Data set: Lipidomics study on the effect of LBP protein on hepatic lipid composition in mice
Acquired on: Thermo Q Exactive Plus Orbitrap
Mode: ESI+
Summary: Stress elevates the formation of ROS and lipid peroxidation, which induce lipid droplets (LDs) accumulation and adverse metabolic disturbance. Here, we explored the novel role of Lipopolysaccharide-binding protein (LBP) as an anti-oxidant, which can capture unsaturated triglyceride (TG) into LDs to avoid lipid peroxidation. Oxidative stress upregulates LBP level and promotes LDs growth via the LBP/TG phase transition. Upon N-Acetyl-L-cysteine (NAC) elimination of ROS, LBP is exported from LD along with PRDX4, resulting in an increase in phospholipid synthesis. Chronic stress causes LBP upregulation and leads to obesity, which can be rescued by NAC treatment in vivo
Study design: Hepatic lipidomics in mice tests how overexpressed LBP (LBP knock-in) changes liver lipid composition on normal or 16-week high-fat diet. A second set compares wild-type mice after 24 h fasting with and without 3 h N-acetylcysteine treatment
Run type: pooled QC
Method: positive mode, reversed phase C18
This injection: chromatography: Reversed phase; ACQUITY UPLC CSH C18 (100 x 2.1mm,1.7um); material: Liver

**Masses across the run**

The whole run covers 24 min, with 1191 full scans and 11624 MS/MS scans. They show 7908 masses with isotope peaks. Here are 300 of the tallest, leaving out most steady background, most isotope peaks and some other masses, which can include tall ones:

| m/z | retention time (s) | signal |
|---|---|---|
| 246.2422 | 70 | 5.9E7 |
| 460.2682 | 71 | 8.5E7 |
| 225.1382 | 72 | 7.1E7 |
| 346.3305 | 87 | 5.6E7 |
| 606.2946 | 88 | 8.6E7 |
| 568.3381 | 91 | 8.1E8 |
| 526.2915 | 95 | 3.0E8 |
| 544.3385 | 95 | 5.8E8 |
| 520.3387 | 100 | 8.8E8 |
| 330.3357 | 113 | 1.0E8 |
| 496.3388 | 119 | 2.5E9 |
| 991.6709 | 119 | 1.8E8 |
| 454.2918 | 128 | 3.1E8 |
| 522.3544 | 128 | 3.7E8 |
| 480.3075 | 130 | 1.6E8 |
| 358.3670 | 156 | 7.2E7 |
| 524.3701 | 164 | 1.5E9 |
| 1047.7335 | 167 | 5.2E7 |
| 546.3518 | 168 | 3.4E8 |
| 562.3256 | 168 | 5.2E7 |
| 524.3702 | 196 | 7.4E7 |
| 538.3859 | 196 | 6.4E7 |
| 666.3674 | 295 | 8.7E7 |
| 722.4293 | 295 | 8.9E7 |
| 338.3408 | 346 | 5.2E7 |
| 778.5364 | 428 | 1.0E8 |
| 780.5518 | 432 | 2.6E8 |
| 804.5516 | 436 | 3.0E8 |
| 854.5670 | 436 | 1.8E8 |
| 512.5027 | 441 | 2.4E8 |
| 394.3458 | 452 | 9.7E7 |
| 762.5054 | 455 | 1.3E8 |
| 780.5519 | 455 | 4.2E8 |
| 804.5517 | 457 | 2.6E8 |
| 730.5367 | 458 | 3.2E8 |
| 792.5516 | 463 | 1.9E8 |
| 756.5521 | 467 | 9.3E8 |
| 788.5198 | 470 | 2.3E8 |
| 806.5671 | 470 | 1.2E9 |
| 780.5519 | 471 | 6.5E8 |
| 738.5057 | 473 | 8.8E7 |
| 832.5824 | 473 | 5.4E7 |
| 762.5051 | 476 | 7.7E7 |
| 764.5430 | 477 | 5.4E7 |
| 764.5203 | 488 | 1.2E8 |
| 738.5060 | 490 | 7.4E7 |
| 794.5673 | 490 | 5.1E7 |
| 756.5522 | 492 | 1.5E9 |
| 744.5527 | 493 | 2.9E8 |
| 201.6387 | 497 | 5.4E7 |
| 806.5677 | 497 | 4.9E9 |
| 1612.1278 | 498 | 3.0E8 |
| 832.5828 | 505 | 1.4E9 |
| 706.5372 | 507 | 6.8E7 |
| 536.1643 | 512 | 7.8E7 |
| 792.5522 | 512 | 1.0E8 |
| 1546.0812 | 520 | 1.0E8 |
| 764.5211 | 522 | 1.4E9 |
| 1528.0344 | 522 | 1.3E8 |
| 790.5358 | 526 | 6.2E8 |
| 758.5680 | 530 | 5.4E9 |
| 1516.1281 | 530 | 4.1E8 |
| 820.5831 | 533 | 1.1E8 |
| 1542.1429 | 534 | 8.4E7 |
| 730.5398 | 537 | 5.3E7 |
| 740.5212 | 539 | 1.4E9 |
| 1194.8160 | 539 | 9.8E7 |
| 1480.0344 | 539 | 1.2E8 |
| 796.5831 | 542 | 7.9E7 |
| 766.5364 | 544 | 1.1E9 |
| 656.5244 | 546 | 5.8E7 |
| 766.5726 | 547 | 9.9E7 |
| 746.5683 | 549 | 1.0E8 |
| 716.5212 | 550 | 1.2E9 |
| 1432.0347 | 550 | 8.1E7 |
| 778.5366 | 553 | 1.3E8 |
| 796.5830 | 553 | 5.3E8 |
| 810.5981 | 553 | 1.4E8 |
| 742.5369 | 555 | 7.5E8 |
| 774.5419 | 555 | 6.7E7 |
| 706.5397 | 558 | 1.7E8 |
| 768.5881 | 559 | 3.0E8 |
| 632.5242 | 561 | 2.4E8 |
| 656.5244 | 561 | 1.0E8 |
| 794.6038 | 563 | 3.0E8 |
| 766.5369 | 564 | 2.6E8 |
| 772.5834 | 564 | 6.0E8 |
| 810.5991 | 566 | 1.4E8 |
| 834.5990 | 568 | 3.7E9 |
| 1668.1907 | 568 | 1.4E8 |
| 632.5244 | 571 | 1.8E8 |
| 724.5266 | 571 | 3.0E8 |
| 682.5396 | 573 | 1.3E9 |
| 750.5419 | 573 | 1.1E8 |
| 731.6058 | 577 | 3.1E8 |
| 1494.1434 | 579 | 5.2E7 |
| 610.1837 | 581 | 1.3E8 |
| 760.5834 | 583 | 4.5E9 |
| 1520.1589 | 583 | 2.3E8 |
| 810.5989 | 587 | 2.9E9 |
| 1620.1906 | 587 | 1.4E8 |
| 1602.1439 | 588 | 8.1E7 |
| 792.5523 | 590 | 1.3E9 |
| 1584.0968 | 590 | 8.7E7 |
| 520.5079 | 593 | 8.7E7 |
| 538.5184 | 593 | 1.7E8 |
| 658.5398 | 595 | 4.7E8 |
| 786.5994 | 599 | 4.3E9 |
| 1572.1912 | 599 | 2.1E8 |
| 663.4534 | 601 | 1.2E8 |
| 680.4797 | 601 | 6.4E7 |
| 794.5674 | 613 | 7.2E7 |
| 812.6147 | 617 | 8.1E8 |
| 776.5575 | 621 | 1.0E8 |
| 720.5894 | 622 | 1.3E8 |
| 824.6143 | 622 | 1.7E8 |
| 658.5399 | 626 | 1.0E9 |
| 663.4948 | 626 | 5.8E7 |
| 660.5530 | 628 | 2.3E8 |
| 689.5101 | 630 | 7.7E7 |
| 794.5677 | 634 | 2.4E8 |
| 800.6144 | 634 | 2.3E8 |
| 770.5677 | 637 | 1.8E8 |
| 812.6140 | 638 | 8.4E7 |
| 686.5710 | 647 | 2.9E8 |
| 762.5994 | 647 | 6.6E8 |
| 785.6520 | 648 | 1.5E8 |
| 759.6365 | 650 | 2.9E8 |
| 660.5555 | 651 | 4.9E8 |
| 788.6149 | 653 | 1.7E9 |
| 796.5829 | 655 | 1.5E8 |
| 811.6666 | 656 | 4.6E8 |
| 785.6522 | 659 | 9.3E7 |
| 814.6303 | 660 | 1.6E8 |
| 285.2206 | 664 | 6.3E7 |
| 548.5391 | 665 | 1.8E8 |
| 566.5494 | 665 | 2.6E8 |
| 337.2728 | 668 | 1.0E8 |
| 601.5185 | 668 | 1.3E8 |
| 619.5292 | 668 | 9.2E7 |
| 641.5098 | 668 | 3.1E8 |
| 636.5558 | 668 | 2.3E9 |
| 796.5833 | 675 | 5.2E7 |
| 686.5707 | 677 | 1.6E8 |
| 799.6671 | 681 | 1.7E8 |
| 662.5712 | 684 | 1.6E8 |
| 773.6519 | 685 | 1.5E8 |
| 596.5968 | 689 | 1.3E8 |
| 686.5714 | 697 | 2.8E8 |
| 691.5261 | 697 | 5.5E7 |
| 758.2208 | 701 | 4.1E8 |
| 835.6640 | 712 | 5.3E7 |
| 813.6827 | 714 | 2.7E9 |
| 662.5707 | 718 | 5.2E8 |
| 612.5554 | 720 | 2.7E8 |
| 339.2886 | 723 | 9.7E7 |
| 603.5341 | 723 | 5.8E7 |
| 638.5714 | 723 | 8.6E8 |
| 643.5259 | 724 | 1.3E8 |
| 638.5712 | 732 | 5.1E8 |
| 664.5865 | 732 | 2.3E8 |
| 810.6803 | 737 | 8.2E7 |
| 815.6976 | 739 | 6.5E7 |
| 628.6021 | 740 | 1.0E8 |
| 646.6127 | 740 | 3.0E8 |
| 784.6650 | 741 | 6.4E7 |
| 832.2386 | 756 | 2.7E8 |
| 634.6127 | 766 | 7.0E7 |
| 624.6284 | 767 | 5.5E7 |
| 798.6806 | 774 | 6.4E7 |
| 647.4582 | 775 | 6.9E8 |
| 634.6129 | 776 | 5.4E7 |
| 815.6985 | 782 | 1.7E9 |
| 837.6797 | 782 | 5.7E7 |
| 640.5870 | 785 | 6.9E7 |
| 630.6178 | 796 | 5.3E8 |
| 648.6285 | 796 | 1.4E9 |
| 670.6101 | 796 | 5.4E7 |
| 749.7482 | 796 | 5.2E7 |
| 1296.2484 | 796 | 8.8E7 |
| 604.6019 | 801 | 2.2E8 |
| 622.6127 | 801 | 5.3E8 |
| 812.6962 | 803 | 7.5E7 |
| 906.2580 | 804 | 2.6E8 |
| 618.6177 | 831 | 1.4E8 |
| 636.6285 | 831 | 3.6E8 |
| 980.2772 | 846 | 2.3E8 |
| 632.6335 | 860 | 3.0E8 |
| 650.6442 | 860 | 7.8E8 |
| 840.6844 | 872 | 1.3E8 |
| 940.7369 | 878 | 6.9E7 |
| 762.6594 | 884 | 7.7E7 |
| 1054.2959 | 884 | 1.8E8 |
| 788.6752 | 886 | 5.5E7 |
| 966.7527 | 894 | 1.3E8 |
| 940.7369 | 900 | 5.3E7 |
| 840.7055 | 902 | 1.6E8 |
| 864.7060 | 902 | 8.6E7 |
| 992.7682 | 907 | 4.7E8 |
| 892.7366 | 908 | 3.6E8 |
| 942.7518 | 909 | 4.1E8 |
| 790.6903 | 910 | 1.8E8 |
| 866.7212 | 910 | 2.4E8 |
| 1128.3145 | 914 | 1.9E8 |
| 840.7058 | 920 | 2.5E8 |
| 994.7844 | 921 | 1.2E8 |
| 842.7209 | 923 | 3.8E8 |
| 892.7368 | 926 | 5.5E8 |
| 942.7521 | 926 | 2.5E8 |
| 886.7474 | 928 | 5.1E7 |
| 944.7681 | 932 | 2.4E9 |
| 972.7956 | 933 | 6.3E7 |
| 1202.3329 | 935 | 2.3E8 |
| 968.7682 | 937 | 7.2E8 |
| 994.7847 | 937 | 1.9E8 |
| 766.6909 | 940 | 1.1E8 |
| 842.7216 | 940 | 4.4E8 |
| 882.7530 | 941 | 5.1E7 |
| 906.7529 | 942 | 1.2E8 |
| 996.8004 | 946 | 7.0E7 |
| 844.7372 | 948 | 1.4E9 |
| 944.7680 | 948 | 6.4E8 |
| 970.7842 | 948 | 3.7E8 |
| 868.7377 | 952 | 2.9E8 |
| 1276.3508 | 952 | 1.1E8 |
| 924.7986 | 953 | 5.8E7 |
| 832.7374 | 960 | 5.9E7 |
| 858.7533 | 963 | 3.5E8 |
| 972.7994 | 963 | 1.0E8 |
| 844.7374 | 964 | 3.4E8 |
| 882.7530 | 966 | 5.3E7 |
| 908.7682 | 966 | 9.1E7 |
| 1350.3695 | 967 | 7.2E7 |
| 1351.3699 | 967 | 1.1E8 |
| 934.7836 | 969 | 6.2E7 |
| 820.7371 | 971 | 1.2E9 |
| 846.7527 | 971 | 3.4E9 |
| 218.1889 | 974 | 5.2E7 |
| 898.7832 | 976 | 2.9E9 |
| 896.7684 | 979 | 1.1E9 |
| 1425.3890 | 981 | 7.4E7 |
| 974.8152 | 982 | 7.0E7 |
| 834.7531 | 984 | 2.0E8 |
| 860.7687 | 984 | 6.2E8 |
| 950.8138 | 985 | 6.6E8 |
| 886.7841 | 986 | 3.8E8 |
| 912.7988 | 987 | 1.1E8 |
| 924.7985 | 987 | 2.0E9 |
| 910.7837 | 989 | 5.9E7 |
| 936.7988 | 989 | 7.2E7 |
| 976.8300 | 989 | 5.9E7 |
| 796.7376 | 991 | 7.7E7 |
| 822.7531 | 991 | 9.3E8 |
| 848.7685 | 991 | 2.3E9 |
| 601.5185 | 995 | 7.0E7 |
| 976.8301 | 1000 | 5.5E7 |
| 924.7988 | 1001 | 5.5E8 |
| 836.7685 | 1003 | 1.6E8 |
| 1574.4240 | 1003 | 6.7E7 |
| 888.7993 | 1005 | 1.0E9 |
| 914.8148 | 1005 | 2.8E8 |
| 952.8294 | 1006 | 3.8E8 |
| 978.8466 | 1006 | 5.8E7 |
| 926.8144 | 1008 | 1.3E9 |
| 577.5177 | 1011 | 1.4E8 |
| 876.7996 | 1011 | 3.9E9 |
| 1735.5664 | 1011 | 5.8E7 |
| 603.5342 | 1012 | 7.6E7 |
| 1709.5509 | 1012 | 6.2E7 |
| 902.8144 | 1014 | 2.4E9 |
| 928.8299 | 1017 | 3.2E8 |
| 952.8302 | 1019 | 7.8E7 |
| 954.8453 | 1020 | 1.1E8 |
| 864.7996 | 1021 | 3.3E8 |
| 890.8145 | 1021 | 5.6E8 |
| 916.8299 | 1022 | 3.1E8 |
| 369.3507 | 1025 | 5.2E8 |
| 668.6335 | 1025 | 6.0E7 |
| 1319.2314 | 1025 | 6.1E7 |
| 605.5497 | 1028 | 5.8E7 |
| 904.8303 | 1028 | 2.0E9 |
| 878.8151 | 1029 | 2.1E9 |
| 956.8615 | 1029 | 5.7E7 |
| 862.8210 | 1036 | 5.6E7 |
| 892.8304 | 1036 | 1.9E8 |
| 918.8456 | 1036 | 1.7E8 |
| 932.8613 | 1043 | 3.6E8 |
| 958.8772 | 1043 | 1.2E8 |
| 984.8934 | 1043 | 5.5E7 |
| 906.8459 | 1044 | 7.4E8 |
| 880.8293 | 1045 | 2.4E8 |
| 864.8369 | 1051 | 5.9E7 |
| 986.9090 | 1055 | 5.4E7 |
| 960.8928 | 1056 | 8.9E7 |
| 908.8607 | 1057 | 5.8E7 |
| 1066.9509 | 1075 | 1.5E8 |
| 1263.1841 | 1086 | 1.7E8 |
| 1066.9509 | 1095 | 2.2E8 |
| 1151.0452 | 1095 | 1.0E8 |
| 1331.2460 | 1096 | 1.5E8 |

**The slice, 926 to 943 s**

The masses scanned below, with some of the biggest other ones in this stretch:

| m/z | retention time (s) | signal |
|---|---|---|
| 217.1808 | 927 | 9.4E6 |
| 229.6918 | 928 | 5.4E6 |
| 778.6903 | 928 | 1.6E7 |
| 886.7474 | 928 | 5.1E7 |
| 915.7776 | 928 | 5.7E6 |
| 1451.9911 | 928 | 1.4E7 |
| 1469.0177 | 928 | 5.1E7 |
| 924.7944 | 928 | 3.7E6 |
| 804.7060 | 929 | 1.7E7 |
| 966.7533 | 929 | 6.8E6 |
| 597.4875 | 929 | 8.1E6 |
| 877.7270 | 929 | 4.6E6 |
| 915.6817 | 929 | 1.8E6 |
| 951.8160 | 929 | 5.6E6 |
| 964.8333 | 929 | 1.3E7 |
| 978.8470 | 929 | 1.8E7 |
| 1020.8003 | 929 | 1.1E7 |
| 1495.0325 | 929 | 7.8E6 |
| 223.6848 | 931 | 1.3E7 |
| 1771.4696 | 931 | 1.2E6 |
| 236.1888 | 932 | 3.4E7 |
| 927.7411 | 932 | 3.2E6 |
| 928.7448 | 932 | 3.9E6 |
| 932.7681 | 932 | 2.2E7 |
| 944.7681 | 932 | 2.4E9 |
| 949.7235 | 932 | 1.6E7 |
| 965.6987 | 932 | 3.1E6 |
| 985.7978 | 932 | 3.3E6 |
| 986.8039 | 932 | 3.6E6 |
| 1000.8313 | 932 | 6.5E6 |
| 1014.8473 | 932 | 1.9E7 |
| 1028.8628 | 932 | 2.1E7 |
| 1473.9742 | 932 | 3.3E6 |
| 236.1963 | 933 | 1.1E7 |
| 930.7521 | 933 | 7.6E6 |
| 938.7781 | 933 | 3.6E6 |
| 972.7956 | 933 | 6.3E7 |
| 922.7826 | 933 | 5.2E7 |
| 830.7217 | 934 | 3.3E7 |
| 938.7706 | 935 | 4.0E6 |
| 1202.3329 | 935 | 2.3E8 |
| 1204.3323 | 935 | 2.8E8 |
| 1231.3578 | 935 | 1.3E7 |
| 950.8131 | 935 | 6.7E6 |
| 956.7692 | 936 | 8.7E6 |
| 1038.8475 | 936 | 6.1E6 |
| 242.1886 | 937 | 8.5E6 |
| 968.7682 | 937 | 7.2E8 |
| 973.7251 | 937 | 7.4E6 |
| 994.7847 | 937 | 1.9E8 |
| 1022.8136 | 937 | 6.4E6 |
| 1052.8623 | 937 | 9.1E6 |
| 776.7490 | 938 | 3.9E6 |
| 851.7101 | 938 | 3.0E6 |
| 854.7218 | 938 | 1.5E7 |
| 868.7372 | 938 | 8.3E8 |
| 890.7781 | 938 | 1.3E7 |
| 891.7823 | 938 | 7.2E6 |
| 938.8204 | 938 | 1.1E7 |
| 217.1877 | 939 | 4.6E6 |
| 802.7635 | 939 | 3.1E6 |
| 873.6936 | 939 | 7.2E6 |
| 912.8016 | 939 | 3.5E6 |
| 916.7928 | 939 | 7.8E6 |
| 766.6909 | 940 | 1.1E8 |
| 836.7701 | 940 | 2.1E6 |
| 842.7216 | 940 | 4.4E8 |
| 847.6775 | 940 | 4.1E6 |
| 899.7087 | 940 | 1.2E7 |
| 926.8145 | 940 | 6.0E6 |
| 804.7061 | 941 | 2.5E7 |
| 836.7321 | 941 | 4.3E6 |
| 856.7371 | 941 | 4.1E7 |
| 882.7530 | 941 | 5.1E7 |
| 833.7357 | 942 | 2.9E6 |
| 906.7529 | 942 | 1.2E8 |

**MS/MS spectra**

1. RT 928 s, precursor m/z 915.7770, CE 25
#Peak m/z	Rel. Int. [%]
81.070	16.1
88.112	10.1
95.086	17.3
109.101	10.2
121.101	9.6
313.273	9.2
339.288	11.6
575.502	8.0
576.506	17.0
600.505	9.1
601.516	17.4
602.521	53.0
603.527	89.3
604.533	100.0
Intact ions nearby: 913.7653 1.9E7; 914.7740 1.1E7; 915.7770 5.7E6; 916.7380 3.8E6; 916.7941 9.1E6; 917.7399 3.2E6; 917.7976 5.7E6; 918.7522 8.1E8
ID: By mass alone: 121.101 C9H13+, 109.101 C8H13+, 95.086 C7H11+, 88.112 C5H14N+, 81.070 C6H9+.

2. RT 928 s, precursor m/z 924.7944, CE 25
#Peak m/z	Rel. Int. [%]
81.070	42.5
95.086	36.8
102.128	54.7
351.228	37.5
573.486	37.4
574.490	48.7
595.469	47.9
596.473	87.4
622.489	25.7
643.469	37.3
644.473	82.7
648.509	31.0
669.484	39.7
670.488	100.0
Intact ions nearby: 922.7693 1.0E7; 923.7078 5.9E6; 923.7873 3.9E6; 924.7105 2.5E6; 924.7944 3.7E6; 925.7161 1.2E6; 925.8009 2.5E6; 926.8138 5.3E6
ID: Ion formula probably C59H104NO6+. The selected precursor is its M+2 isotope peak.

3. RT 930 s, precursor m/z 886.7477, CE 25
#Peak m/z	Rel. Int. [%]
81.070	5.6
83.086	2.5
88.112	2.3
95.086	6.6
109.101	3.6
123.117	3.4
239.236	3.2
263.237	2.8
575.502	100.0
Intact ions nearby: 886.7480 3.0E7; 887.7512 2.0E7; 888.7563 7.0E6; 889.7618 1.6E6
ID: Ion formula probably C53H101NNaO7+. This ion alone may not settle the call.

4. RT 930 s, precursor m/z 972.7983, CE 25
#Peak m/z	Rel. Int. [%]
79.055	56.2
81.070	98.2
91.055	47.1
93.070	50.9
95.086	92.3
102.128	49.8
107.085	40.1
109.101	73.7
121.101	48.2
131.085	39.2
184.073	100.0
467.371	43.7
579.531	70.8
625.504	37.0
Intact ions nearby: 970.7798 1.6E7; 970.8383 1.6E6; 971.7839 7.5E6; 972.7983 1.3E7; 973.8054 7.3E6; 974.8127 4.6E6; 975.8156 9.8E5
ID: By mass alone: 109.101 C8H13+, 95.086 C7H11+, 93.070 C7H9+, 81.070 C6H9+, 79.055 C6H7+.

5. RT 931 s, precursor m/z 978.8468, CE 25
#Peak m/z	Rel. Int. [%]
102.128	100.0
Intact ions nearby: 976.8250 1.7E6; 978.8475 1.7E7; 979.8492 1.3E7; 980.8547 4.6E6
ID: Composition C63H112NO6+; not identified further. This scan alone may not settle the call.

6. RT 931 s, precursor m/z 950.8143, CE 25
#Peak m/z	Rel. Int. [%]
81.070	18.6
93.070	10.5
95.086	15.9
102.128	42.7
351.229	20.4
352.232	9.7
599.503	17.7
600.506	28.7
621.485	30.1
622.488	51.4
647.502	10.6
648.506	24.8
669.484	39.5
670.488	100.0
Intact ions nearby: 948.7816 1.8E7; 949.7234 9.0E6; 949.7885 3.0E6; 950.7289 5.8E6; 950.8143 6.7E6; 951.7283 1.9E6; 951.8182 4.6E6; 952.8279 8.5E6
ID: Ion formula probably C61H108NO6+. This spectrum alone may not be enough to confirm it.

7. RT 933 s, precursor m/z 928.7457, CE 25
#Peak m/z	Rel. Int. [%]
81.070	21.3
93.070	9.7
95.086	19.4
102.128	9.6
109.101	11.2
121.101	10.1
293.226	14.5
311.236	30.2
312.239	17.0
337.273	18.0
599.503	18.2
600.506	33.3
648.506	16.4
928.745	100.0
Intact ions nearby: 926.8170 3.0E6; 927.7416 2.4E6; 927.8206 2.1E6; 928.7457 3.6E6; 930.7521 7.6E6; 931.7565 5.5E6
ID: By mass alone: 121.101 C9H13+, 109.101 C8H13+, 95.086 C7H11+, 93.070 C7H9+, 81.070 C6H9+.

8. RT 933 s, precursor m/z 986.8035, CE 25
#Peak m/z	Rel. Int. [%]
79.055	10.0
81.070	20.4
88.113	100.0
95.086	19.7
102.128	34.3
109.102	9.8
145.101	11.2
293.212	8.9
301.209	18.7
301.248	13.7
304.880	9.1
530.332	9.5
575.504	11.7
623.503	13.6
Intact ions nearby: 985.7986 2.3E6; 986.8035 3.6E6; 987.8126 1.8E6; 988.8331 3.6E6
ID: By mass alone: 145.101 C11H13+, 102.128 C6H16N+, 95.086 C7H11+, 88.113 C5H14N+, 81.070 C6H9+.

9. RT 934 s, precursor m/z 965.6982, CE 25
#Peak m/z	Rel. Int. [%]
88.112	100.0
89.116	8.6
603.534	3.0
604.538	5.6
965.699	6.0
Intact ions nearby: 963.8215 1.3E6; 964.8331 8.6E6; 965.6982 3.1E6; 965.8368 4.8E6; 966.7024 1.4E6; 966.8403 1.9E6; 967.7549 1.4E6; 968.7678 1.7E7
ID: Composition C61H98KO6+; not identified further. This ion alone may not settle the call. Some main peaks are unassigned, so the spectrum may be mixed. The spectrum may be mixed.

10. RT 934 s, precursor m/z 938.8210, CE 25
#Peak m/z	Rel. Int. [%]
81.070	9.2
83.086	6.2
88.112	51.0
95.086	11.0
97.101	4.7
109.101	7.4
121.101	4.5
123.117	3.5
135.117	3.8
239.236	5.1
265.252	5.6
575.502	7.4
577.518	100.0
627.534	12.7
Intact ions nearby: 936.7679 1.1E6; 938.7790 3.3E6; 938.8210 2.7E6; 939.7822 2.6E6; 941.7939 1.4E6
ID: By mass alone: 109.101 C8H13+, 95.086 C7H11+, 88.112 C5H14N+, 83.086 C6H11+, 81.070 C6H9+. The spectrum may be mixed.

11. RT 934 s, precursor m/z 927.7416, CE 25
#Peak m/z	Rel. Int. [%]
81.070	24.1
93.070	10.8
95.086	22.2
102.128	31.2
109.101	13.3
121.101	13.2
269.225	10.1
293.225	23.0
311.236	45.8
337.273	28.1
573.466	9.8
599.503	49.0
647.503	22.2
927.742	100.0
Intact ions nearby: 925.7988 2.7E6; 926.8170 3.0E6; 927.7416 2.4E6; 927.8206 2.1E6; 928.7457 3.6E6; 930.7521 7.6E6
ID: Elutes with scan 9, and together they fit one molecule, C61H98O6, as [M+K]+ there and [M+H]+ here. Without that clue: By mass alone: 121.101 C9H13+, 109.101 C8H13+, 102.128 C6H16N+, 95.086 C7H11+, 81.070 C6H9+.

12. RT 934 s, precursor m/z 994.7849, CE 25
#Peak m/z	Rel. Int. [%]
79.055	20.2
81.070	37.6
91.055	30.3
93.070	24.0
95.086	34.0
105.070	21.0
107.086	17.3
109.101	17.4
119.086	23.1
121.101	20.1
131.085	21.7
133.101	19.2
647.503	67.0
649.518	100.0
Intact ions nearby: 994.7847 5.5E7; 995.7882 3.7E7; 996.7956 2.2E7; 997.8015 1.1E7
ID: Ion formula probably C63H105NNaO6+. This ion alone may not settle the call.

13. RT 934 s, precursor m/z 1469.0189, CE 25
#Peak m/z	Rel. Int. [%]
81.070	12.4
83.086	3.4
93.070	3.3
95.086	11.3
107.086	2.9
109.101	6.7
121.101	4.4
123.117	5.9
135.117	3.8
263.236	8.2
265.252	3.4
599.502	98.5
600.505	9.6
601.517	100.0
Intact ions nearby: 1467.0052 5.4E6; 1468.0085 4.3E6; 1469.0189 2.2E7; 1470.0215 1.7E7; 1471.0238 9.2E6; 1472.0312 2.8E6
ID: Peaks explained: 95.086 C7H11+, 81.070 C6H9+. Composition C81H148NO17P2+; not identified further. Some main peaks are unassigned, so the spectrum may be mixed.

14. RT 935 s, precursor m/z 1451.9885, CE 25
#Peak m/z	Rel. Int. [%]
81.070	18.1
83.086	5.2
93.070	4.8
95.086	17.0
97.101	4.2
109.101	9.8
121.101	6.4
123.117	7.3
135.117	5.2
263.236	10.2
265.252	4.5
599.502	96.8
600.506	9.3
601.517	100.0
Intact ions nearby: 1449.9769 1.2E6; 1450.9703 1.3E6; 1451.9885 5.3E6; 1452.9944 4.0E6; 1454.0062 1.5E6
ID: Peaks explained: 95.086 C7H11+, 81.070 C6H9+. Composition C81H145O17P2+; not identified further. Some main peaks are unassigned, so the spectrum may be mixed.

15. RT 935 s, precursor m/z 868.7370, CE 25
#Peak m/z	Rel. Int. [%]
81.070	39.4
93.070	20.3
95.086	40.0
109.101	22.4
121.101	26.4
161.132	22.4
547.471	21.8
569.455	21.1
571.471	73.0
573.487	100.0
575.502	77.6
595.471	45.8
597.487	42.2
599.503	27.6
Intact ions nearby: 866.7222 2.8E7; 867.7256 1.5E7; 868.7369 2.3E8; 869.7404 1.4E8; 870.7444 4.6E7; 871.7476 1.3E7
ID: Peaks explained: 575.502 C37H67O4+, 573.487 C37H65O4+, 571.471 C37H63O4+. triacylglycerol; TG 52:6; C55H94O6; [M+NH4]+.

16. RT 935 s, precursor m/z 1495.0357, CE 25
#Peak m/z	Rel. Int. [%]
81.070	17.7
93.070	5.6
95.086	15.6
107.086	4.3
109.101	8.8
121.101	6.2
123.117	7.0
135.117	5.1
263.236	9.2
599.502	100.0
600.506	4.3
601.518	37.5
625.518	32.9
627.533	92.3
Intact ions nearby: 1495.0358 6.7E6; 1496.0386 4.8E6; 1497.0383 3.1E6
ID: Ion formula probably C83H150NO17P2+. Some main peaks are unassigned, so the spectrum may be mixed.

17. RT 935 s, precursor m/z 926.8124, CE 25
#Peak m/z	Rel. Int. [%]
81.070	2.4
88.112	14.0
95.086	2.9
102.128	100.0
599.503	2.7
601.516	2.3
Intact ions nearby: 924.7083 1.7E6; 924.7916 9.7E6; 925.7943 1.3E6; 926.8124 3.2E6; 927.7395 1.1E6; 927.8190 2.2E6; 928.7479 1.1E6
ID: Ion formula probably C59H108NO6+. Likely class: Glycerolipids.

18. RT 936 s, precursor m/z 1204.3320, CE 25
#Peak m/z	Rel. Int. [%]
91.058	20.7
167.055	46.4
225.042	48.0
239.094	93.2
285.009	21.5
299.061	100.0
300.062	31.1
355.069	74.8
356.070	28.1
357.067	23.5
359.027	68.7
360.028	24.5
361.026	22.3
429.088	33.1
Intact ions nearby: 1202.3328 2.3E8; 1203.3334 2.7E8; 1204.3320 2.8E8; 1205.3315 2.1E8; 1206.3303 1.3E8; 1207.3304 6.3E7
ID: Likely siloxane background ion.

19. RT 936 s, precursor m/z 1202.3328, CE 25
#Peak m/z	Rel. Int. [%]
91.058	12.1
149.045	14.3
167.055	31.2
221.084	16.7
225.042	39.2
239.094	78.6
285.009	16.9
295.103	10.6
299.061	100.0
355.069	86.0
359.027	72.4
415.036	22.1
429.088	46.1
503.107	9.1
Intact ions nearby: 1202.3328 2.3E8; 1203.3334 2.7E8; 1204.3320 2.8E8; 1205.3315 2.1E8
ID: Likely siloxane background ion.

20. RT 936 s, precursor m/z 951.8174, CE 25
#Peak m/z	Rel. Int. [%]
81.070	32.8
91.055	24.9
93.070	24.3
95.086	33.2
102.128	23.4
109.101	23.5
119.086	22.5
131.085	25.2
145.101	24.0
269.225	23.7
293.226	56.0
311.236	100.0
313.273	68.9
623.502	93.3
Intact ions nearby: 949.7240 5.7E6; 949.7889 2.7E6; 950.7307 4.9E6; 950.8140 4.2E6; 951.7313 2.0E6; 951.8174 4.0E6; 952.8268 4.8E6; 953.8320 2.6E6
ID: By mass alone: 131.085 C10H11+, 95.086 C7H11+, 93.070 C7H9+, 91.055 C7H7+, 81.070 C6H9+. Possible markers: 91.055 (benzyl or tropylium).

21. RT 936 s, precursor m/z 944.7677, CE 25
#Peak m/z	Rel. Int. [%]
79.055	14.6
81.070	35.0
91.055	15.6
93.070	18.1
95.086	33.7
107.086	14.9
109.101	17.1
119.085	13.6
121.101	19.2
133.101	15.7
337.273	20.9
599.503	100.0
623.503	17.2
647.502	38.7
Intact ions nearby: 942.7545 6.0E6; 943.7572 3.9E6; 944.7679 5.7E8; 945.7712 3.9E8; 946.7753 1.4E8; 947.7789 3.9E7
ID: Appears at about the same time as scan 9, and together they fit one molecule, C61H98O6, as [M+K]+ there and [M+NH4]+ here. [M+NH4]+ of TG 58:10, C61H98O6 (rule-based lipid annotation).

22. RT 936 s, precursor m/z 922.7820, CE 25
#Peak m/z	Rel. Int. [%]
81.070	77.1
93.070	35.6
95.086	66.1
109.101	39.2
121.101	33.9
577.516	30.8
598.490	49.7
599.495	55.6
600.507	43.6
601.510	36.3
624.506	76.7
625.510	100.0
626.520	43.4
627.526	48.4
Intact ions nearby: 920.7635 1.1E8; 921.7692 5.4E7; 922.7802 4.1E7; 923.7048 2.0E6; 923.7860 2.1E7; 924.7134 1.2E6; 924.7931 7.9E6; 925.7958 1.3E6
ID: Ion formula probably C59H104NO6+.

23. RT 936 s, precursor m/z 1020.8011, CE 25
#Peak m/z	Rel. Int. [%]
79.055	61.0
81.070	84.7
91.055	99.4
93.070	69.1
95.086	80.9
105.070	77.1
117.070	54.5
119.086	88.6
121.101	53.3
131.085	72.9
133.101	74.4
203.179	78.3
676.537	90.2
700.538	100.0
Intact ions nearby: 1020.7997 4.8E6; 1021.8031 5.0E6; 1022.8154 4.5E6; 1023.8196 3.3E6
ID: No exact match. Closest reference: TG 58:10 ([M+NH4]+ 944.7702), shifted by +76.0313 (+C6H4). Formula C67H102O6, [M+NH4]+. The link is tentative.

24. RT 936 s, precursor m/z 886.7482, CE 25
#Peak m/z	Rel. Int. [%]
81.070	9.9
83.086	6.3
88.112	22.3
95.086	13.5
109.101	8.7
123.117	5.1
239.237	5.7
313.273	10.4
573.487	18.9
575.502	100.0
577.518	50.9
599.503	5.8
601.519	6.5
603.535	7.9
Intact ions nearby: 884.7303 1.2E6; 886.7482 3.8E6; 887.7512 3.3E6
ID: Assigned product ions: 577.518 C37H69O4+, 575.502 C37H67O4+, 573.487 C37H65O4+, 95.086 C7H11+. Ion formula probably C55H100NO7+.

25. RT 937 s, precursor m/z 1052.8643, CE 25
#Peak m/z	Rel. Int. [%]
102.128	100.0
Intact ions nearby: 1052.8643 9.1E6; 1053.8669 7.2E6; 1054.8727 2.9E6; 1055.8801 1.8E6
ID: Ion formula probably C69H114NO6+. This scan alone may not settle the call.

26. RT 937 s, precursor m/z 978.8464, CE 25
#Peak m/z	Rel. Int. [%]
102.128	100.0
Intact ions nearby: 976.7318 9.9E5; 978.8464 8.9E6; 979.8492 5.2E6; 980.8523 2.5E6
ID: Ion formula probably C63H112NO6+.

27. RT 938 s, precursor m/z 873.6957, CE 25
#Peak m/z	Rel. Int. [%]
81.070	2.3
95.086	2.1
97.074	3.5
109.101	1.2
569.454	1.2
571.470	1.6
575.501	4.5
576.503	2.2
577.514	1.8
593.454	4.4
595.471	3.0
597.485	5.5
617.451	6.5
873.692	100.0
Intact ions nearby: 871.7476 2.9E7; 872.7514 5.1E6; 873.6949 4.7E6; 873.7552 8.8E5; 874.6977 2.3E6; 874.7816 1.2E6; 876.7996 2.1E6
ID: Elutes with scan 15, and the two masses fit one molecule, C55H94O6, as [M+NH4]+ there and [M+Na]+ here. That would make the ion C55H94NaO6+.

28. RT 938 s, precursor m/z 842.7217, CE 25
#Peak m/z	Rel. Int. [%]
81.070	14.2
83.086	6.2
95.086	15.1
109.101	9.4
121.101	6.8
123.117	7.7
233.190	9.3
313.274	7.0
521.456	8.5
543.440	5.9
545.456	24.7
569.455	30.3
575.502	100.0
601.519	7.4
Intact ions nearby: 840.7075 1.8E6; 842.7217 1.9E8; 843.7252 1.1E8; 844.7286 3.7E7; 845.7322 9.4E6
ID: Peaks explained: 575.502 C37H67O4+, 569.455 C37H61O4+, 545.456 C35H61O4+, 109.101 C8H13+, 95.086 C7H11+, 81.070 C6H9+. Lipid: TG 50:5 (C53H92O6, [M+NH4]+).

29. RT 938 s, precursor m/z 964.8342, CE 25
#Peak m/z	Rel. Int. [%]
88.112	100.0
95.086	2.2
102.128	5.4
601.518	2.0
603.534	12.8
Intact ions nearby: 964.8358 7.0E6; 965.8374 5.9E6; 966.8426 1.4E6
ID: Ion formula probably C62H110NO6+. This scan alone may not settle the call.

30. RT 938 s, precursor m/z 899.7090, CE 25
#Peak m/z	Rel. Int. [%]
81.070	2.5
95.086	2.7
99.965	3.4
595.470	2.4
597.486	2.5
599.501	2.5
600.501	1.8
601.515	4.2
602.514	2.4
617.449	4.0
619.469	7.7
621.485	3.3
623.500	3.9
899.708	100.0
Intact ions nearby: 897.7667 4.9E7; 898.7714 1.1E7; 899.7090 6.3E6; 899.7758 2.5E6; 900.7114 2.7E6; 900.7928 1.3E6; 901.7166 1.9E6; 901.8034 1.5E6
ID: Fragments: 623.500 C39H68NaO4+, 621.485 C39H66NaO4+, 619.469 C39H64NaO4+. Likely formula C57H96O6 ([M+Na]+, ion C57H96NaO6+). Likely class: Glycerolipids.

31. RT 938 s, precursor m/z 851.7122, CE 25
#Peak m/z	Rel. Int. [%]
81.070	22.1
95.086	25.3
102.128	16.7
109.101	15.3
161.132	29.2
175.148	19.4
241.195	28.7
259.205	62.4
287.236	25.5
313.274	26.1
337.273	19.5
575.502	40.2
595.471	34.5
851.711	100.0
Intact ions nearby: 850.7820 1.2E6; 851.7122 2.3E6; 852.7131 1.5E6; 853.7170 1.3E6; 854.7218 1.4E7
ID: Comes out with scan 15, and the two masses fit one molecule, C55H94O6, as [M+NH4]+ there and [M+H]+ here. So this ion is probably C55H95O6+.

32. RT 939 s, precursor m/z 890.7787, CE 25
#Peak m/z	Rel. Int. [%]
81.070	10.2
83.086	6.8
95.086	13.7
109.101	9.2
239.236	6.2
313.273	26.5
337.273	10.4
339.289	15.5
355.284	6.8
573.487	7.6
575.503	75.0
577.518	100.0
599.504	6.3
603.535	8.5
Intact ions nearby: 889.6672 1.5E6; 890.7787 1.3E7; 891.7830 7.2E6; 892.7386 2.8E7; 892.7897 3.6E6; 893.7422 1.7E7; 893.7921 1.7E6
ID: Fragment formulas: 577.518 C37H69O4+, 575.503 C37H67O4+, 337.273 C21H37O3+, 313.273 C19H37O3+, 95.086 C7H11+, 81.070 C6H9+. Ion formula probably C55H104NO7+.

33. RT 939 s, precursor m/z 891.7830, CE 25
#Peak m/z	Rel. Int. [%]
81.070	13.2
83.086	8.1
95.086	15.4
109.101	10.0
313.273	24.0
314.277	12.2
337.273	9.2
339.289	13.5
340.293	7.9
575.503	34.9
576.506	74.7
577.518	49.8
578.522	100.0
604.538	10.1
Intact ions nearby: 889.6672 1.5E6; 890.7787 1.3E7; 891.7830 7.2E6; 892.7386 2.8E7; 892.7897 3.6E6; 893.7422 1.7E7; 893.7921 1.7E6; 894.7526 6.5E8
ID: Composition C55H104NO7+; not identified further. The selected precursor is its M+1 isotope peak.

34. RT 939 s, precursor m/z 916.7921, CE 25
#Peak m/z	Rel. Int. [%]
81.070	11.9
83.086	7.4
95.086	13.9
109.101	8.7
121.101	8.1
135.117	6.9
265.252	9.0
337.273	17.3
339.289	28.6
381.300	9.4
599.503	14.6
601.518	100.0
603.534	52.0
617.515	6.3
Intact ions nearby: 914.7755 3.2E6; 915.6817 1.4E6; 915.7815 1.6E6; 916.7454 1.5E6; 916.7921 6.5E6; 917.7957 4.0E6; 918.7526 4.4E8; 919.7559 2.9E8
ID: Fragments: 603.534 C39H71O4+, 601.518 C39H69O4+, 339.289 C21H39O3+, 337.273 C21H37O3+. Ion formula probably C57H106NO7+.

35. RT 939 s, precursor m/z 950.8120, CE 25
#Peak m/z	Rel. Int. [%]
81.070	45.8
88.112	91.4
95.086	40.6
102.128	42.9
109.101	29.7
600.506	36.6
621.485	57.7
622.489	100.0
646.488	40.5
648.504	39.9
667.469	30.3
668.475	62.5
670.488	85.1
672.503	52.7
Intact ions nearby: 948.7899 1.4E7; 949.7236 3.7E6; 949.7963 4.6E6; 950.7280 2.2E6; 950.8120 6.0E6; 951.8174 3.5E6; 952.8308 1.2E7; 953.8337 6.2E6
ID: Ion formula probably C59H109NNaO6+. This ion alone may not settle the call.

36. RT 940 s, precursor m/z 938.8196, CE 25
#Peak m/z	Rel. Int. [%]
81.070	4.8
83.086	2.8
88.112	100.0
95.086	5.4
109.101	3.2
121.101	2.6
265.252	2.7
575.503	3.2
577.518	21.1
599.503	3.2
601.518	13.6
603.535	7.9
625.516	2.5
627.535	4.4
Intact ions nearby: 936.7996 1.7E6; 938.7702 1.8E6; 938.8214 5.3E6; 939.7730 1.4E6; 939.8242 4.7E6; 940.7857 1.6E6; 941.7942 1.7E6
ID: By mass alone: 95.086 C7H11+, 88.112 C5H14N+.

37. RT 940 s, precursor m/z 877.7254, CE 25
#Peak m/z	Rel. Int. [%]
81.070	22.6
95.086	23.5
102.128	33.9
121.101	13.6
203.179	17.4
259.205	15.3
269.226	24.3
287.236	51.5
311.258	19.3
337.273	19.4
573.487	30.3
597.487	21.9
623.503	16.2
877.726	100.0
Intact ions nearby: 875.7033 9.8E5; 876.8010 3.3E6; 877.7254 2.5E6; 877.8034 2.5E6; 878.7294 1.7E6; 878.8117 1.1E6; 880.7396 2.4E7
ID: Assigned product ions: 573.487 C37H65O4+, 95.086 C7H11+. Composition C57H97O6+; not identified further. Likely class: Glycerolipids.

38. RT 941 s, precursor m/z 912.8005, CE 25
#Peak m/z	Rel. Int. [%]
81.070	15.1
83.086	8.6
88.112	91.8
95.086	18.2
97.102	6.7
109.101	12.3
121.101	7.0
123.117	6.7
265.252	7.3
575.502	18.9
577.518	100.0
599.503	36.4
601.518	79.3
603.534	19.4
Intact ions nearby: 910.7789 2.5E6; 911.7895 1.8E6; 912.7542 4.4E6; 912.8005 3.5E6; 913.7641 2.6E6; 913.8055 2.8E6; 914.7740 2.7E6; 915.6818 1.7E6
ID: Ion formula probably C58H106NO6+. The spectrum may be mixed.

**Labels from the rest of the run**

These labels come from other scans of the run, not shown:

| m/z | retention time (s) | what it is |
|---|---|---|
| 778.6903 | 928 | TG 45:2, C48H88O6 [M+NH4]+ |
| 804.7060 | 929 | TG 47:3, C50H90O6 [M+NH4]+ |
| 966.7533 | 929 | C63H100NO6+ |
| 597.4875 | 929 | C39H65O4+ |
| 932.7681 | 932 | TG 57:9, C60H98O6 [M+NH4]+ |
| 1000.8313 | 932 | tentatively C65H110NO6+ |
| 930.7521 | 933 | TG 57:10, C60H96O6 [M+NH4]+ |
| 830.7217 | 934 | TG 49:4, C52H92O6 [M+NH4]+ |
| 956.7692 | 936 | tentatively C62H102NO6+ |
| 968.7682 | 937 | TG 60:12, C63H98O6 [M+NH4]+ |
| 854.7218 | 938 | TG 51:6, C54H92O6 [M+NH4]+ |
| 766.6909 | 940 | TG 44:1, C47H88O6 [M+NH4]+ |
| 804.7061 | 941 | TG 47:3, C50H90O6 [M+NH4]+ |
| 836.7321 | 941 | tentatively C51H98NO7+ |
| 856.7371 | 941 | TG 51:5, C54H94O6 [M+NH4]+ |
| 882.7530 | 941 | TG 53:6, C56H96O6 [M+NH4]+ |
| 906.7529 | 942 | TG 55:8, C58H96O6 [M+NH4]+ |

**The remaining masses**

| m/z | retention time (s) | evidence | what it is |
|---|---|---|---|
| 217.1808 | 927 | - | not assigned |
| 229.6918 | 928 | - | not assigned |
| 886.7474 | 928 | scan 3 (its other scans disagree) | tentatively C53H101NNaO7+ |
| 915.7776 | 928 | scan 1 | not assigned |
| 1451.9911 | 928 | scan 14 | probably C81H145O17P2+ (the spectrum may be mixed) |
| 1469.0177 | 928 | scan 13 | probably C81H148NO17P2+ (the spectrum may be mixed) |
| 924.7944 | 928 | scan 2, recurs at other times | perhaps an isotope peak of C59H104NO6+ (perhaps background, or a peak's tail) |
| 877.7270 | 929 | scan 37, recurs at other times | C57H97O6+ (perhaps background, or a peak's tail) |
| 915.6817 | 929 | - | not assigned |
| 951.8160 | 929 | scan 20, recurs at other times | not assigned (perhaps background, or a peak's tail) |
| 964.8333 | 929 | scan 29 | tentatively C62H110NO6+ |
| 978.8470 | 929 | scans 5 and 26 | probably C63H112NO6+ |
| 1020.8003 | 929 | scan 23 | probably C67H102O6 [M+NH4]+ |
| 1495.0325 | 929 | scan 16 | tentatively C83H150NO17P2+ (the spectrum may be mixed) |
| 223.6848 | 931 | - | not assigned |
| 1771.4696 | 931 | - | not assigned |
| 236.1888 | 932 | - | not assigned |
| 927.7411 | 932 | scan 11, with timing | probably [M+H]+ of the molecule that gives 944.7681 (TG 58:10) |
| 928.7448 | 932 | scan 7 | not assigned |
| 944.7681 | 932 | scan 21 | TG 58:10, C61H98O6 [M+NH4]+ |
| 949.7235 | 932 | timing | probably [M+Na]+ of the molecule that gives 944.7681 (TG 58:10) |
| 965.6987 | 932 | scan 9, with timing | probably [M+K]+ of the molecule that gives 944.7681 (TG 58:10) |
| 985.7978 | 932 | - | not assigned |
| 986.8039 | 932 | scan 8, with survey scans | probably an isotope peak of 985.7978 |
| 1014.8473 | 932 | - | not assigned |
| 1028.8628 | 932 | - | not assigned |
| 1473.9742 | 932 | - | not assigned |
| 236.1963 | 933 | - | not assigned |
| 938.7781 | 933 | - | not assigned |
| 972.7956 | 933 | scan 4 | not assigned |
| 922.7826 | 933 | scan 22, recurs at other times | tentatively C59H104NO6+ (perhaps background, or a peak's tail) |
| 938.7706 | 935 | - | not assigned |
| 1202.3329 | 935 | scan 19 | probably a siloxane background ion |
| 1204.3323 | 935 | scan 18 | probably a siloxane background ion |
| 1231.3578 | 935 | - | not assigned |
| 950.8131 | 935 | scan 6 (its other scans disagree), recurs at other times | tentatively C61H108NO6+ (perhaps background, or a peak's tail) |
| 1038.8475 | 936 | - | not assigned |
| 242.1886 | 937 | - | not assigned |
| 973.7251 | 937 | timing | probably [M+Na]+ of the molecule that gives 968.7682 (TG 60:12) |
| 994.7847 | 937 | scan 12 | tentatively C63H105NNaO6+ |
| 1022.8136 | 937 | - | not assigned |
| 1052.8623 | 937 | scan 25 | tentatively C69H114NO6+ |
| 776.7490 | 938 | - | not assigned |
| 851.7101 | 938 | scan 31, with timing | probably [M+H]+ of the molecule that gives 868.7372 (TG 52:6) |
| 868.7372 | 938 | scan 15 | TG 52:6, C55H94O6 [M+NH4]+ |
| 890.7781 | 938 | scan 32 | tentatively C55H104NO7+ |
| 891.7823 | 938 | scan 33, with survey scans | probably an isotope peak of 890.7781 |
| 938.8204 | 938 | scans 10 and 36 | not assigned |
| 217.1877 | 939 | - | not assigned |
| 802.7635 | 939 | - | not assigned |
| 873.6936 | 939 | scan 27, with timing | probably [M+Na]+ of the molecule that gives 868.7372 (TG 52:6) |
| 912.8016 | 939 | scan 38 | tentatively C58H106NO6+ (the spectrum may be mixed) |
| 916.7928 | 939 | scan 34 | tentatively C57H106NO7+ |
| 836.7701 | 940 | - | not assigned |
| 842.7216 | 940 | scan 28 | TG 50:5, C53H92O6 [M+NH4]+ |
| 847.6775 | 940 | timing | probably [M+Na]+ of the molecule that gives 842.7216 (TG 50:5) |
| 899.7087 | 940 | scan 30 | probably C57H96O6 [M+Na]+ |
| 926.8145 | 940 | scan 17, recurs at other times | tentatively C59H108NO6+ (perhaps background, or a peak's tail) |
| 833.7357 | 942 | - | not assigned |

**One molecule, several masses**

- At 932 s, 4 masses probably come from one molecule, TG 58:10 (C61H98O6): 944.7681 [M+NH4]+, 927.7411 [M+H]+, 949.7235 [M+Na]+ and 965.6987 [M+K]+.
- At 937 s, 2 masses probably come from one molecule, TG 60:12 (C63H98O6): 968.7682 [M+NH4]+ and 973.7251 [M+Na]+.
- At 938 s, 3 masses probably come from one molecule, TG 52:6 (C55H94O6): 868.7372 [M+NH4]+, 851.7101 [M+H]+ and 873.6936 [M+Na]+.
- At 940 s, 2 masses probably come from one molecule, TG 50:5 (C53H92O6): 842.7216 [M+NH4]+ and 847.6775 [M+Na]+.